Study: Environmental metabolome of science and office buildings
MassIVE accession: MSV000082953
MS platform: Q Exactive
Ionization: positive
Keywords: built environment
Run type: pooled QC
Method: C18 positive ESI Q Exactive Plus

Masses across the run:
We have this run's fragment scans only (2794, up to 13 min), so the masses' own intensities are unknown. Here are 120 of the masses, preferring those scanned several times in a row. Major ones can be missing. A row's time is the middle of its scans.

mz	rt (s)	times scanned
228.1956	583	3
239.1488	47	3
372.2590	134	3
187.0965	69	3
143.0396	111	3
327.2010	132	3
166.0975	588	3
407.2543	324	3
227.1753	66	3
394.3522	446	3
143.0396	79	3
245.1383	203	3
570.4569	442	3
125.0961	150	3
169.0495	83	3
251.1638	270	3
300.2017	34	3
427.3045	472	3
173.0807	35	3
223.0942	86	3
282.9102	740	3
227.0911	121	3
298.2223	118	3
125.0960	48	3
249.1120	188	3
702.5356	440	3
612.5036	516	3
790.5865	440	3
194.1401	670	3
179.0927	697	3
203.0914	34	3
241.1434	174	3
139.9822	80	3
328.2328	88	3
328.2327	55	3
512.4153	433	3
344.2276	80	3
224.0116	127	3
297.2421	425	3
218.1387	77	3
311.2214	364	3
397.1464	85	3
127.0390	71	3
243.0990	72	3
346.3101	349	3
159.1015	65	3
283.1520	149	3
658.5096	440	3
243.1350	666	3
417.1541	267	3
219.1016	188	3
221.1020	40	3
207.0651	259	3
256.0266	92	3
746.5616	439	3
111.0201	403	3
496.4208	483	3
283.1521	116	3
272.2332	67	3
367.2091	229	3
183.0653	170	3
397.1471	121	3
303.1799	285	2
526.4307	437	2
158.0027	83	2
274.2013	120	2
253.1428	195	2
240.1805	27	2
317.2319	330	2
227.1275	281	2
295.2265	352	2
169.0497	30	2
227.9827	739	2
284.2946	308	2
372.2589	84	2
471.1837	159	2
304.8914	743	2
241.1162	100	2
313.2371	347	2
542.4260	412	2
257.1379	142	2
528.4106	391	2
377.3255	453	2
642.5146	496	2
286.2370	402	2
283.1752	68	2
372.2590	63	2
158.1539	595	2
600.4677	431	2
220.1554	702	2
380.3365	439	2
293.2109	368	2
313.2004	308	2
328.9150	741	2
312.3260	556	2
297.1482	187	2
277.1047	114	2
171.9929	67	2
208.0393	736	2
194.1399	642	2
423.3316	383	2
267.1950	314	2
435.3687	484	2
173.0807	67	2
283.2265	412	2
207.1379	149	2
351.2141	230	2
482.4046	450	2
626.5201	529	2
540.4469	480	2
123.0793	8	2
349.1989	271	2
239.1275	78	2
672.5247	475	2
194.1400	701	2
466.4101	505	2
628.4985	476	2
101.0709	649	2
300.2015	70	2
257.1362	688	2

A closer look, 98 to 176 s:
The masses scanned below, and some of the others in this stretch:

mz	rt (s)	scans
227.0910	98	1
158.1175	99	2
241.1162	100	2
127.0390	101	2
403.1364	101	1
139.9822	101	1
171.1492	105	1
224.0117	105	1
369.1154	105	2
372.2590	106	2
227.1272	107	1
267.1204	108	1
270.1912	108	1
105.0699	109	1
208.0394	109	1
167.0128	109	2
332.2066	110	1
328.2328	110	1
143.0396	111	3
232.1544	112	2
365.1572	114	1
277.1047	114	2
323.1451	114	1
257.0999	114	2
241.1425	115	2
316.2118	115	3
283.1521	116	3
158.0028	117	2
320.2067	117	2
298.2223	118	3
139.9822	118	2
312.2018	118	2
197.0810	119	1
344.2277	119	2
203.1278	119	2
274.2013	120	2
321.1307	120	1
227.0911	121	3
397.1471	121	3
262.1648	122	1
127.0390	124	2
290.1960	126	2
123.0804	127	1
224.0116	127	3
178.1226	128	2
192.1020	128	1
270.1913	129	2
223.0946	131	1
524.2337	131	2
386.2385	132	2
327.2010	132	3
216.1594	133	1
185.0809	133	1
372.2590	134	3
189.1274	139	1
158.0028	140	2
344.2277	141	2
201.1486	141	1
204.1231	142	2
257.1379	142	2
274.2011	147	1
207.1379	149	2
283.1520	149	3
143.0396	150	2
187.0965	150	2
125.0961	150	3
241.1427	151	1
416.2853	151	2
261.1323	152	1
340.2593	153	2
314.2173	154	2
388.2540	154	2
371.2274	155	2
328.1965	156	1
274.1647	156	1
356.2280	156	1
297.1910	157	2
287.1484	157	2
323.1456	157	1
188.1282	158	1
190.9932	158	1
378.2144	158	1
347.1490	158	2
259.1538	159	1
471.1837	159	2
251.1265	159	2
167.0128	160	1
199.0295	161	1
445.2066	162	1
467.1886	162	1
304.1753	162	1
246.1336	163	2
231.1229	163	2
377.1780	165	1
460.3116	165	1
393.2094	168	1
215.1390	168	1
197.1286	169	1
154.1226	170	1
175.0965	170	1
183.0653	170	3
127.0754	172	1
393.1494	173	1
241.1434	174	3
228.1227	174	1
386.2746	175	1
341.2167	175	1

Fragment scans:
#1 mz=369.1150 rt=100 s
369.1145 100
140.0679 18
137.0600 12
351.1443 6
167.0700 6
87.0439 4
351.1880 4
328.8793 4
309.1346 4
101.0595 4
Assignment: Best ion formula, uncertain: C15H22NaO9+. A better scan would help confirm this.

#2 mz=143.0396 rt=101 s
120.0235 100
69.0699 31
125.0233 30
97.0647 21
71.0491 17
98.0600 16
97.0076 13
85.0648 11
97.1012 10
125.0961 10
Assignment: Small ions: 98.0600 C5H8NO+, 97.0647 C6H9O+, 71.0491 C4H7O+, 69.0699 C5H9+.

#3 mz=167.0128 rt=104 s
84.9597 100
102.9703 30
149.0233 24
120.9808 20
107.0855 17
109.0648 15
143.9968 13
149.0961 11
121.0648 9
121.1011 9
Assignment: Likely inorganic or metal-containing ion. A better scan would help confirm this.

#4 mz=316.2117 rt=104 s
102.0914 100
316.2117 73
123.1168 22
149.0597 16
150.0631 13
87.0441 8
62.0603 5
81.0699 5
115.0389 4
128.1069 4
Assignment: Likely formula C16H29NO5 ([M+H]+, ion C16H30NO5+). Likely class: Fatty Acyls.
Ranked candidates for C16H29NO5 [M+H]+:
  COC(=O)CCC(=O)OCCN1C(C)(C)CC(O)CC1(C)C 19%
  COC(=O)CCC(=O)OC1CC(C)(C)N(CCO)C(C)(C)C1 (in silico) 6%
  none of these 75%
Peak assignments:
  62.0603: C2H8NO+
  81.0699: C6H9+
  87.0441: C4H7O2+
  102.0914: C5H12NO+
  123.1168: C9H15+ loss of C7H15NO5
  149.0597: C9H9O2+
  316.2117: C16H30NO5+ precursor

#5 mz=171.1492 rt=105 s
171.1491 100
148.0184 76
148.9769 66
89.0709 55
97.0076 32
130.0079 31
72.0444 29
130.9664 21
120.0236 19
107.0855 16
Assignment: Composition C9H19N2O+; not identified further. A better scan would help confirm this. Much of the strong signal is not assigned to this ion.

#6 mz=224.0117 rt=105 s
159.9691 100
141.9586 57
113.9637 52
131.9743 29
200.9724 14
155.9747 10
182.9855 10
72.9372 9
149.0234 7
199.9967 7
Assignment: Probably not a sample metabolite as such: iron adduct ion, FeC7H10N3O2+.

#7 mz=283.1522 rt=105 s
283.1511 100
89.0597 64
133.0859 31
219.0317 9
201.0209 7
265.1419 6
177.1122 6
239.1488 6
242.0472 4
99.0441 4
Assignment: Mass differences fit H2O to 265.1419. Small ions: 133.0859 C6H13O3+, 99.0441 C5H7O2+, 89.0597 C4H9O2+. Often a marker: 133.0859 (polyethylene glycol unit), 89.0597 (polyethylene glycol unit); isomers are possible.

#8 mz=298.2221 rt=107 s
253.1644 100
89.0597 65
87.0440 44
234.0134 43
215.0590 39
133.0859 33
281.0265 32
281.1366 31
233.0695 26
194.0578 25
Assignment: Best ion formula, uncertain: C13H32NO6+.
Peak assignments:
  87.0440: C4H7O2+
  89.0597: C4H9O2+
  133.0859: C6H13O3+
  253.1644: C11H25O6+ loss of C2H7N

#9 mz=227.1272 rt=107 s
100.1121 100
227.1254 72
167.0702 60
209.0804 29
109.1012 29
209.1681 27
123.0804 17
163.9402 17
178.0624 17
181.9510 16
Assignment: Small ions: 123.0804 C8H11O+, 109.1012 C8H13+.

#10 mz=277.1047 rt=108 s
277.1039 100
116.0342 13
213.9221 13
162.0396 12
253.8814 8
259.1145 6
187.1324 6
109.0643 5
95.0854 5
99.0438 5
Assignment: Best ion formula, uncertain: C13H18NaO5+. A better scan would help confirm this.

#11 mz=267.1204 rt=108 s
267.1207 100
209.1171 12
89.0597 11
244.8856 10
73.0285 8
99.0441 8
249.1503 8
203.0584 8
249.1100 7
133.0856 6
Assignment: Likely formula C12H20O5 ([M+Na]+, ion C12H20NaO5+). A better scan would help confirm this.
Peak assignments:
  73.0285: C3H5O2+ loss of C9H15NaO3
  89.0597: C4H9O2+ loss of C8H11NaO3
  99.0441: C5H7O2+ loss of C7H13NaO3
  133.0856: C6H13O3+ loss of C6H7NaO2
  209.1171: C12H17O3+
  249.1100: C12H18NaO4+ loss of H2O
  267.1207: C12H20NaO5+ precursor

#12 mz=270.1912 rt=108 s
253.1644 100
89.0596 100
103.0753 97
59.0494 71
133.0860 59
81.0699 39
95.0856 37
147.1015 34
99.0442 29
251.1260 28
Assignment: Likely 2,5,8,11,14-Pentaoxahexadecan-16-ol, COCCOCCOCCOCCOCCO (C11H24O6, [M+NH4]+). Likely class: Organooxygen compounds.
Ranked candidates for C11H24O6 [M+NH4]+:
  2,5,8,11,14-Pentaoxahexadecan-16-ol, COCCOCCOCCOCCOCCO 85%
  none of these 15%
Peak assignments:
  59.0494: C3H7O+
  81.0699: C6H9+
  89.0596: C4H9O2+
  95.0856: C7H11+
  99.0442: C5H7O2+
  103.0753: C5H11O2+ (*CCOCCOC)
  133.0860: C6H13O3+
  147.1015: C7H15O3+ (*CCOCCOCCOC)
  253.1644: C11H25O6+ loss of NH3

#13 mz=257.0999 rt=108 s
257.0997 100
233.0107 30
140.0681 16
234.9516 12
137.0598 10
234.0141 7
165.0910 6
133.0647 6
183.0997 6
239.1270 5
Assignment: Best ion formula, uncertain: C10H18NaO6+. This ion alone may not settle the call.

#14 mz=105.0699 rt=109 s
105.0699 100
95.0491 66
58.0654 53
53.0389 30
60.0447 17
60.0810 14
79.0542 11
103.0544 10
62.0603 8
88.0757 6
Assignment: Best ion formula, uncertain: C8H9+. A better scan would help confirm this.

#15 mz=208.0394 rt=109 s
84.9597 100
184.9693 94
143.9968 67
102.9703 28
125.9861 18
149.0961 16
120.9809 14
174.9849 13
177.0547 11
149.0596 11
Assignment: No confident match or formula.

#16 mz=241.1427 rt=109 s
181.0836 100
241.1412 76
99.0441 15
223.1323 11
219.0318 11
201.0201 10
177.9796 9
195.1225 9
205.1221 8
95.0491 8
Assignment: Mass differences fit H2O to 223.1323. Small ions: 99.0441 C5H7O2+, 95.0491 C6H7O+.

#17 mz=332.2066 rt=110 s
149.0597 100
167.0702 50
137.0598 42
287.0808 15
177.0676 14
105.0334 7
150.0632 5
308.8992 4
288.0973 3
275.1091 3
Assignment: Likely formula C16H26O6 ([M+NH4]+, ion C16H30NO6+). A better scan would help confirm this.
Peak assignments:
  105.0334: C7H5O+
  137.0598: C8H9O2+
  149.0597: C9H9O2+
  167.0702: C9H11O3+

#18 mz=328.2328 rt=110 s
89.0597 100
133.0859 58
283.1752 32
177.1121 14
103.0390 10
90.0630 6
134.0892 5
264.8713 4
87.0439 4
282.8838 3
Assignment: Tentatively CCOCCOCCOCCOCCOCCOCCO (C14H30O7, [M+NH4]+). Likely class: Organooxygen compounds.
Ranked candidates for C14H30O7 [M+NH4]+:
  CCOCCOCCOCCOCCOCCOCCO 61%
  none of these 39%
Peak assignments:
  87.0439: C4H7O2+
  89.0597: C4H9O2+
  103.0390: C4H7O3+
  133.0859: C6H13O3+
  177.1121: C8H17O4+
  283.1752: C12H27O7+ loss of C2H7N

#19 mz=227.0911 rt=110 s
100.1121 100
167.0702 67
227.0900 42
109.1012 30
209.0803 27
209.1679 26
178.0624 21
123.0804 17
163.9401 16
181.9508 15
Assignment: Likely formula C11H14O5 ([M+H]+, ion C11H15O5+).
Peak assignments:
  109.1012: C8H13+ loss of C3H2O5
  123.0804: C8H11O+ loss of C3H4O4
  167.0702: C9H11O3+ loss of C2H4O2
  178.0624: C10H10O3+•
  209.0803: C11H13O4+ loss of H2O
  227.0900: C11H15O5+ precursor

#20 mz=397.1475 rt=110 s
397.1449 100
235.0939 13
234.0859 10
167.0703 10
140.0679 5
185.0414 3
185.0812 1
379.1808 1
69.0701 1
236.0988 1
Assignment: [M+Na]+ of C17H26O9; a weak lead is Dihydrosyringin, COc1cc(CCCO)cc(OC)c1OC1OC(CO)C(O)C(O)C1O or something close to it.
Ranked candidates for C17H26O9 [M+Na]+:
  Dihydrosyringin, COc1cc(CCCO)cc(OC)c1OC1OC(CO)C(O)C(O)C1O 41%
  none of these 59%
Peak assignments:
  69.0701: C5H9+
  167.0703: C9H11O3+
  185.0414: C6H10NaO5+
  185.0812: C9H13O4+
  234.0859: C11H15NaO4+•
  235.0939: C11H16NaO4+ loss of C6H10O5
  397.1449: C17H26NaO9+ precursor

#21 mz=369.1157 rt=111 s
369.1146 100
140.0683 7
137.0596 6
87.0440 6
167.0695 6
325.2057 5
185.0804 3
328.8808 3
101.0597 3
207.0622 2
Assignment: Mass differences fit C6H10O5 to 207.0622. Small ions: 101.0597 C5H9O2+, 87.0440 C4H7O2+.

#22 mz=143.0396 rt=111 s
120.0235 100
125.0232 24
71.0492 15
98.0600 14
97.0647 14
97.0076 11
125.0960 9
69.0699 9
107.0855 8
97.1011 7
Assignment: Small ions: 98.0600 C5H8NO+, 97.0647 C6H9O+, 71.0492 C4H7O+, 69.0699 C5H9+.

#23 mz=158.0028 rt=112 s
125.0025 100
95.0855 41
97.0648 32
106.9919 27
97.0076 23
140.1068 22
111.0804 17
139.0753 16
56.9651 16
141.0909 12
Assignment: Not annotated.

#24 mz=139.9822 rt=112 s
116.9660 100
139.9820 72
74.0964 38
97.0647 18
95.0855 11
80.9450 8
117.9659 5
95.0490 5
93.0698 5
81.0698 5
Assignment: No confident match or formula.

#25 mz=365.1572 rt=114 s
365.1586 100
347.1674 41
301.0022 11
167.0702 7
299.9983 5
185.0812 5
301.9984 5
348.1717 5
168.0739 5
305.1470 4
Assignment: Best ion formula, uncertain: C14H30KO8+. This ion alone may not settle the call.

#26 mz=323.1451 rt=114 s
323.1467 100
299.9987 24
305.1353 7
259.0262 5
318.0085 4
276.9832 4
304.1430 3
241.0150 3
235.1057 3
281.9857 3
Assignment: Likely formula C15H24O6 ([M+Na]+, ion C15H24NaO6+).

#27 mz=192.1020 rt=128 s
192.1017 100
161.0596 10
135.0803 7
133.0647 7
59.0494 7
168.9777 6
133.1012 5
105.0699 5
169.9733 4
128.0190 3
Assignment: Composition C11H14NO2+; not identified further.
Peak assignments:
  59.0494: C3H7O+ loss of C8H7NO
  105.0699: C8H9+ loss of C3H5NO2
  133.0647: C9H9O+ loss of C2H5NO
  133.1012: C10H13+ loss of CHNO2
  135.0803: C9H11O+ loss of C2H3NO
  161.0596: C10H9O2+ loss of CH5N
  192.1017: C11H14NO2+ precursor

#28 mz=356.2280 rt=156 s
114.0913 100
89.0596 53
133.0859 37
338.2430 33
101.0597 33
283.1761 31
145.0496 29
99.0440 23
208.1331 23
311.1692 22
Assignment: Best ion formula, uncertain: C15H34NO8+. A better scan would help confirm this.
Peak assignments:
  89.0596: C4H9O2+
  99.0440: C5H7O2+
  101.0597: C5H9O2+
  133.0859: C6H13O3+
  145.0496: C6H9O4+
  208.1331: C12H18NO2+
  311.1692: C13H27O8+ loss of C2H7N

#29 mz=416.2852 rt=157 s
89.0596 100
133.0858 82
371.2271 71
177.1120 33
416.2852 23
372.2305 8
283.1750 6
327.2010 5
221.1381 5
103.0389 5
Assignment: Likely formula C18H38O9 ([M+NH4]+, ion C18H42NO9+). Likely class: Organooxygen compounds.
Ranked candidates for C18H38O9 [M+NH4]+:
  3,6,9,12,15,18,21,24-octaoxahexacosan-1-ol, CCOCCOCCOCCOCCOCCOCCOCCOCCO 41%
  none of these 59%
Peak assignments:
  89.0596: C4H9O2+
  103.0389: C4H7O3+
  133.0858: C6H13O3+
  177.1120: C8H17O4+
  221.1381: C10H21O5+
  283.1750: C12H27O7+ loss of C6H15NO2
  327.2010: C14H31O8+ loss of C4H11NO
  371.2271: C16H35O9+ loss of C2H7N
  416.2852: C18H42NO9+ precursor

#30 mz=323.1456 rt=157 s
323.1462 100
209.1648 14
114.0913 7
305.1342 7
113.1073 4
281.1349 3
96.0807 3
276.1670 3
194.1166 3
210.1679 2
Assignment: Likely formula C15H24O6 ([M+Na]+, ion C15H24NaO6+).

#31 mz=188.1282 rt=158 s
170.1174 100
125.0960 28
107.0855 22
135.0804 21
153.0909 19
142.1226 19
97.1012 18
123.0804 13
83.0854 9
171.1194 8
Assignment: Tentatively 9-amino-9-oxononanoic acid, NC(=O)CCCCCCCC(=O)O (C9H17NO3, [M+H]+). Likely class: Fatty Acyls.
Ranked candidates for C9H17NO3 [M+H]+:
  9-amino-9-oxononanoic acid, NC(=O)CCCCCCCC(=O)O 50%
  8-amino-7-oxononanoic acid, CC(N)C(=O)CCCCCC(=O)O 7%
  8-amino-2-methyl-8-oxooctanoic acid, CC(CCCCCC(N)=O)C(=O)O 5%
  none of these 38%
Peak assignments:
  83.0854: C6H11+ loss of C3H7NO3
  97.1012: C7H13+ loss of C2H5NO3
  107.0855: C8H11+
  123.0804: C8H11O+
  125.0960: C8H13O+ loss of CH5NO2
  135.0804: C9H11O+ loss of 2 H2O + NH3
  142.1226: C8H16NO+ loss of CH2O2
  153.0909: C9H13O2+ loss of H2O + NH3
  170.1174: C9H16NO2+ loss of H2O

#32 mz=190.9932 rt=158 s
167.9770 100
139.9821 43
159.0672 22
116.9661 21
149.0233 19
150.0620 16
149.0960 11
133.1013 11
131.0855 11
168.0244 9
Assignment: Likely inorganic or metal-containing ion.

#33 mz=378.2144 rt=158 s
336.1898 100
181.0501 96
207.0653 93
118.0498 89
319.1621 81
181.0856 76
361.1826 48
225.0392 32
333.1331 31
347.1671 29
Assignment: Small ions: 118.0498 C4H8NO3+.

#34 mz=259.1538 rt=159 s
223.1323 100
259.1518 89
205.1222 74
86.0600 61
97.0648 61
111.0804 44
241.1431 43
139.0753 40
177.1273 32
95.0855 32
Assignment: Mass differences fit H2O to 241.1431, 2 H2O to 223.1323, 3 H2O to 205.1222. Small ions: 111.0804 C7H11O+, 97.0648 C6H9O+, 95.0855 C7H11+, 86.0600 C4H8NO+.

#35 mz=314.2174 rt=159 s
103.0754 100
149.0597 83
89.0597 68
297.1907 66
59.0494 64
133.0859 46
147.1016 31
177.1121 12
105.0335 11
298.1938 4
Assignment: Likely hexaethylene glycol monomethyl ether, COCCOCCOCCOCCOCCOCCO (C13H28O7, [M+NH4]+). Likely class: Organooxygen compounds.
Ranked candidates for C13H28O7 [M+NH4]+:
  hexaethylene glycol monomethyl ether, COCCOCCOCCOCCOCCOCCO 77%
  none of these 23%
Peak assignments:
  59.0494: C3H7O+
  89.0597: C4H9O2+
  103.0754: C5H11O2+ (*CCOCCOC)
  105.0335: C7H5O+
  133.0859: C6H13O3+
  147.1016: C7H15O3+ (*CCOCCOCCOC)
  149.0597: C9H9O2+
  297.1907: C13H29O7+ loss of NH3

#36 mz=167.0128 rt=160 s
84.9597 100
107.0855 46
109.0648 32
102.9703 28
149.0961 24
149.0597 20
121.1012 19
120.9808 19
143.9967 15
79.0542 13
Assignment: Probably not a sample metabolite as such: calcium adduct ion, CaC5H7N2O2+.

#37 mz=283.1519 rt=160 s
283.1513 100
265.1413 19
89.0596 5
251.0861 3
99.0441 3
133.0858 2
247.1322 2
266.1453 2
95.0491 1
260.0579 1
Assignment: Formula candidates: C13H24NaO5+, score 0.34. Mass differences fit H2O to 265.1413. Small ions: 133.0858 C6H13O3+, 99.0441 C5H7O2+, 95.0491 C6H7O+, 89.0596 C4H9O2+. Often a marker: 89.0596 (polyethylene glycol unit); isomers are possible.

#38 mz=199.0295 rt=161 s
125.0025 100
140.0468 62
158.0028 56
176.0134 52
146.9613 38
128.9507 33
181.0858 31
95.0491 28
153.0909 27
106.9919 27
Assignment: Unknown.

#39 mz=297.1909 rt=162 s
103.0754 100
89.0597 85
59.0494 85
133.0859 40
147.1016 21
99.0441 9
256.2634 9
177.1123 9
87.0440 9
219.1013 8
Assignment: Elutes with scan 35, and together they fit one molecule, C13H28O7, as [M+NH4]+ there and [M+H]+ here. Tentatively hexaethylene glycol monomethyl ether, COCCOCCOCCOCCOCCOCCO (C13H28O7, [M+H]+). Likely class: Organooxygen compounds.
Ranked candidates for C13H28O7 [M+H]+:
  hexaethylene glycol monomethyl ether, COCCOCCOCCOCCOCCOCCO 69%
  none of these 31%
Peak assignments:
  59.0494: C3H7O+
  87.0440: C4H7O2+
  89.0597: C4H9O2+
  99.0441: C5H7O2+
  103.0754: C5H11O2+ loss of C8H18O5
  133.0859: C6H13O3+ loss of C7H16O4
  147.1016: C7H15O3+ loss of C6H14O4
  177.1123: C8H17O4+ loss of C5H12O3

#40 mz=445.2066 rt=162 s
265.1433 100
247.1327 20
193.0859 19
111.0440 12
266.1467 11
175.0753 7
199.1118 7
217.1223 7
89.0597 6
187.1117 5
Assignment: Level 2: C21H32O10 | [M+H]+ | CC(C=CC1(O)C2(C)COC1(C)CC(OC1OC(CO)C(O)C(O)C1O)C2)=CC(=O)O A positional isomer or stereoisomer could give the same spectrum. Class: Lipids and lipid-like molecules > Prenol lipids.
Peak assignments:
  111.0440: C6H7O2+
  175.0753: C11H11O2+
  187.1117: C13H15O+
  193.0859: C11H13O3+
  199.1118: C14H15O+
  217.1223: C14H17O2+
  247.1327: C15H19O3+ loss of C6H14O7
  265.1433: C15H21O4+ loss of C6H12O6

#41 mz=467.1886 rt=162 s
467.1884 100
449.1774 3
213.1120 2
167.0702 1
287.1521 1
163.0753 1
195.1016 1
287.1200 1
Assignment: Appears at about the same time as scan 40, and the two masses fit one molecule, C21H32O10, as [M+H]+ there and [M+Na]+ here. The ion is then C21H32NaO10+.
Peak assignments:
  163.0753: C10H11O2+
  167.0702: C9H11O3+
  195.1016: C11H15O3+
  213.1120: C11H17O4+
  449.1774: C21H30NaO9+ loss of H2O
  467.1884: C21H32NaO10+ precursor

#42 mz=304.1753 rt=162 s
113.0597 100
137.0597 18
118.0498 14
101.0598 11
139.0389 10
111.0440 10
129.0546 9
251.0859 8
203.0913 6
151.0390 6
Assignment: Tentatively C=C(C)C(=O)OCCOCCOCCOC(=O)C(=C)C (C14H22O6, [M+NH4]+).
Ranked candidates for C14H22O6 [M+NH4]+:
  C=C(C)C(=O)OCCOCCOCCOC(=O)C(=C)C 61%
  9,10-dihydro-(6R,11R,12R,14R)-colletodiol, CC1CC(O)C(O)CCC(=O)OC(C)CC=CC(=O)O1 3%
  8-[2-(2-methylprop-2-enoyloxy)ethoxy]-8-oxooctanoic acid, C=C(C)C(=O)OCCOC(=O)CCCCCCC(=O)O 3%
  none of these 33%
Peak assignments:
  101.0598: C5H9O2+
  111.0440: C6H7O2+ loss of C8H19NO4
  113.0597: C6H9O2+ loss of C8H17NO4
  129.0546: C6H9O3+ loss of C8H17NO3
  137.0597: C8H9O2+
  139.0389: C7H7O3+
  151.0390: C8H7O3+
  203.0913: C9H15O5+ loss of C5H11NO

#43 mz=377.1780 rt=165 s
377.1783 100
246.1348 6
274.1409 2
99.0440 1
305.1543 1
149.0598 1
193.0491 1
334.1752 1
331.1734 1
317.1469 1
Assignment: Best ion formula, uncertain: C15H30NaO9+. A better scan would help confirm this.
Peak assignments:
  99.0440: C5H7O2+
  149.0598: C9H9O2+
  193.0491: C10H9O4+
  331.1734: C14H28NaO7+ loss of CH2O2
  377.1783: C15H30NaO9+ precursor

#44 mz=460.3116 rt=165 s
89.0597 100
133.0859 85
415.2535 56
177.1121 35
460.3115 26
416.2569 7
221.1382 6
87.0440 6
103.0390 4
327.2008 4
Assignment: Tentatively PEG-10EO, CCOCCOCCOCCOCCOCCOCCOCCOCCOCCO (C20H42O10, [M+NH4]+). Likely class: Organooxygen compounds.
Ranked candidates for C20H42O10 [M+NH4]+:
  PEG-10EO, CCOCCOCCOCCOCCOCCOCCOCCOCCOCCO 55%
  none of these 45%
Peak assignments:
  87.0440: C4H7O2+
  89.0597: C4H9O2+
  103.0390: C4H7O3+
  133.0859: C6H13O3+
  177.1121: C8H17O4+
  221.1382: C10H21O5+
  327.2008: C14H31O8+ loss of C6H15NO2
  415.2535: C18H39O10+ loss of C2H7N
  460.3115: C20H46NO10+ precursor

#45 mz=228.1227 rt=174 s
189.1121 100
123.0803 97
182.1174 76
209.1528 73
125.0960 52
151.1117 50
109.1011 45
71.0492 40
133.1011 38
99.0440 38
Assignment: Composition C11H18NO4+; not identified further.
Peak assignments:
  71.0492: C4H7O+ loss of C7H11NO3
  99.0440: C5H7O2+ loss of C6H11NO2
  109.1011: C8H13+ loss of C3H5NO4
  123.0803: C8H11O+ loss of C3H7NO3
  125.0960: C8H13O+ loss of C3H5NO3
  133.1011: C10H13+ loss of CH5NO4
  151.1117: C10H15O+ loss of CH3NO3
  182.1174: C10H16NO2+ loss of CH2O2
  189.1121: C9H17O4+ loss of C2HN

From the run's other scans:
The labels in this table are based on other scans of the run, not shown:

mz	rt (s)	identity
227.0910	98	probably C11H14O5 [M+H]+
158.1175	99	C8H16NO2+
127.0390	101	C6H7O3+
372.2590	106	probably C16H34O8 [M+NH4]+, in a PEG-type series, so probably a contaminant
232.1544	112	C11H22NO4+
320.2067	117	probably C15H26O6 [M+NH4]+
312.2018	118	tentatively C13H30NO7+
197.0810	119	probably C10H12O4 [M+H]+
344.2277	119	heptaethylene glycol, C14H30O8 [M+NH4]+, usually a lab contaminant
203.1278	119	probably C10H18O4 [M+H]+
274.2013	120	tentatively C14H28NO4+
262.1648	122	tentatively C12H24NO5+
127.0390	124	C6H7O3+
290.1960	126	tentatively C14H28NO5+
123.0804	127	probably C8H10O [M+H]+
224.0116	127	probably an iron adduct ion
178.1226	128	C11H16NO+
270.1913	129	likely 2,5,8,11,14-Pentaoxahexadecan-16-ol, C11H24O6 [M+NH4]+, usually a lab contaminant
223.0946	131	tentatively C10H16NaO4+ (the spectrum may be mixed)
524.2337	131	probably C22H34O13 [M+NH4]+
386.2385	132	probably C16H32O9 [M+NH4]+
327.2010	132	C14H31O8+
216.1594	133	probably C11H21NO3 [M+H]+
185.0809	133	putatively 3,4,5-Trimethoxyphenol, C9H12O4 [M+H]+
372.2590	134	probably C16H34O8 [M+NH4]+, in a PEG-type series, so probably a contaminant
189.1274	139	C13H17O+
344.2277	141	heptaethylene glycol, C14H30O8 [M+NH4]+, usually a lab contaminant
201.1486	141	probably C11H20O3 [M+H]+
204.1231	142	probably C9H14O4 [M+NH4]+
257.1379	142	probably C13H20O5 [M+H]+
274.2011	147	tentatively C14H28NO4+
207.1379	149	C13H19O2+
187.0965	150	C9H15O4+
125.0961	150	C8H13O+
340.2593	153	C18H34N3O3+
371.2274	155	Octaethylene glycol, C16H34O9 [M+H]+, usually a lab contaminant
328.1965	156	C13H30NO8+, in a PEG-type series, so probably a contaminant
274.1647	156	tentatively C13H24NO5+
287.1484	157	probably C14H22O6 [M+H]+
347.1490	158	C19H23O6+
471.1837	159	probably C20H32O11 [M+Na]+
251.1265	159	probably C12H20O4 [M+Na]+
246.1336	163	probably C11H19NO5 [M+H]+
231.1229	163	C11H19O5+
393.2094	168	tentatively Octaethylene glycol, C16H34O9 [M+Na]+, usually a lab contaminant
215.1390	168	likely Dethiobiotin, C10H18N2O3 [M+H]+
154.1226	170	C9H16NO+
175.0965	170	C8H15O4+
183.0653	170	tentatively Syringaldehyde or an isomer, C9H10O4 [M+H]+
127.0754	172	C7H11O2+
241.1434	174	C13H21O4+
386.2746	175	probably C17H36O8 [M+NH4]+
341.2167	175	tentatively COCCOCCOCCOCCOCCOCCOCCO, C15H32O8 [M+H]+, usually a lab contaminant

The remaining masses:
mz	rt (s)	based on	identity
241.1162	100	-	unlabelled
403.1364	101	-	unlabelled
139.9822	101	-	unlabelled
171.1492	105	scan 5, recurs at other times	probably C9H19N2O+ (the spectrum may be mixed) (perhaps background, or a peak's tail)
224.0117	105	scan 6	probably an iron adduct ion
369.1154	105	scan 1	tentatively C15H22NaO9+
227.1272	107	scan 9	unlabelled
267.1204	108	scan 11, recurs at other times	probably C12H20O5 [M+Na]+ (perhaps background, or a peak's tail)
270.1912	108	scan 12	likely 2,5,8,11,14-Pentaoxahexadecan-16-ol, C11H24O6 [M+NH4]+, usually a lab contaminant
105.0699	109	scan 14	tentatively C8H9+
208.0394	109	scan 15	unlabelled
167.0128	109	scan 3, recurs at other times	probably an inorganic or metal-containing ion (perhaps background, or a peak's tail)
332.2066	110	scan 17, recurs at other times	probably C16H26O6 [M+NH4]+ (perhaps background, or a peak's tail)
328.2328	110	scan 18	tentatively CCOCCOCCOCCOCCOCCOCCO, C14H30O7 [M+NH4]+, usually a lab contaminant
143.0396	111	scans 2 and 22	unlabelled
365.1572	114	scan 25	tentatively C14H30KO8+
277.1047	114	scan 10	tentatively C13H18NaO5+
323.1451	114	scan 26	probably C15H24O6 [M+Na]+
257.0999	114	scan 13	tentatively C10H18NaO6+
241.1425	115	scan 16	unlabelled
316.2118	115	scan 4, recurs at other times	probably C16H29NO5 [M+H]+ (perhaps background, or a peak's tail)
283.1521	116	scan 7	unlabelled
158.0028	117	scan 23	unlabelled
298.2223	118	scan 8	tentatively C13H32NO6+
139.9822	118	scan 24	unlabelled
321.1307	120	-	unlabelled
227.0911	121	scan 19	probably C11H14O5 [M+H]+
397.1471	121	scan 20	tentatively Dihydrosyringin or an isomer, C17H26O9 [M+Na]+
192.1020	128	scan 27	C11H14NO2+
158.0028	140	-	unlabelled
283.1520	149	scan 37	unlabelled
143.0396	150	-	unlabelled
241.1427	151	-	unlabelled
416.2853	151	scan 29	probably C18H38O9 [M+NH4]+, in a PEG-type series, so probably a contaminant
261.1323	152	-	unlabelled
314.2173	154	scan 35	likely hexaethylene glycol monomethyl ether, C13H28O7 [M+NH4]+, usually a lab contaminant
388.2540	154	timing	probably [M+NH4]+ of the molecule that gives 371.2274 (Octaethylene glycol), usually a lab contaminant
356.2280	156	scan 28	tentatively C15H34NO8+
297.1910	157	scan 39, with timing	probably [M+H]+ of the molecule that gives 314.2173 (likely hexaethylene glycol monomethyl ether), usually a lab contaminant
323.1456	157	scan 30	probably C15H24O6 [M+Na]+
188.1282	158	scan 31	tentatively 9-amino-9-oxononanoic acid, C9H17NO3 [M+H]+
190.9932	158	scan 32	probably an inorganic or metal-containing ion
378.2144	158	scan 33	unlabelled
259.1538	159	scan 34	unlabelled
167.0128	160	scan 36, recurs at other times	probably a calcium adduct ion (perhaps background, or a peak's tail)
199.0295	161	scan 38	unlabelled
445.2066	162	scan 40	putatively CC(C=CC1(O)C2(C)COC1(C)CC(OC1OC(CO)C(O)C(O)C1O)C2)=CC(=O)O or an isomer, C21H32O10 [M+H]+
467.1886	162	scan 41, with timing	probably [M+Na]+ of the molecule that gives 445.2066 (C21H32O10)
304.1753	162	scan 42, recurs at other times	tentatively C=C(C)C(=O)OCCOCCOCCOC(=O)C(=C)C, C14H22O6 [M+NH4]+, usually a lab contaminant (perhaps background, or a peak's tail)
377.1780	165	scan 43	tentatively C15H30NaO9+
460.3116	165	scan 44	tentatively PEG-10EO, C20H42O10 [M+NH4]+, usually a lab contaminant
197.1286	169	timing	probably [M+H-H2O]+ of the molecule that gives 215.1390 (likely Dethiobiotin)
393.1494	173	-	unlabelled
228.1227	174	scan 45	C11H18NO4+

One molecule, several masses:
- At 154 s, 2 masses probably come from one molecule, likely hexaethylene glycol monomethyl ether (C13H28O7), usually a lab contaminant: 314.2173 [M+NH4]+ and 297.1910 [M+H]+.
- At 155 s, 2 masses probably come from one molecule, Octaethylene glycol (C16H34O9), usually a lab contaminant: 371.2274 [M+H]+ and 388.2540 [M+NH4]+.
- At 162 s, 2 masses probably come from one molecule, putatively CC(C=CC1(O)C2(C)COC1(C)CC(OC1OC(CO)C(O)C(O)C1O)C2)=CC(=O)O or an isomer (C21H32O10): 445.2066 [M+H]+ and 467.1886 [M+Na]+.
- At 168 s, 2 masses probably come from one molecule, likely Dethiobiotin (C10H18N2O3): 215.1390 [M+H]+ and 197.1286 [M+H-H2O]+.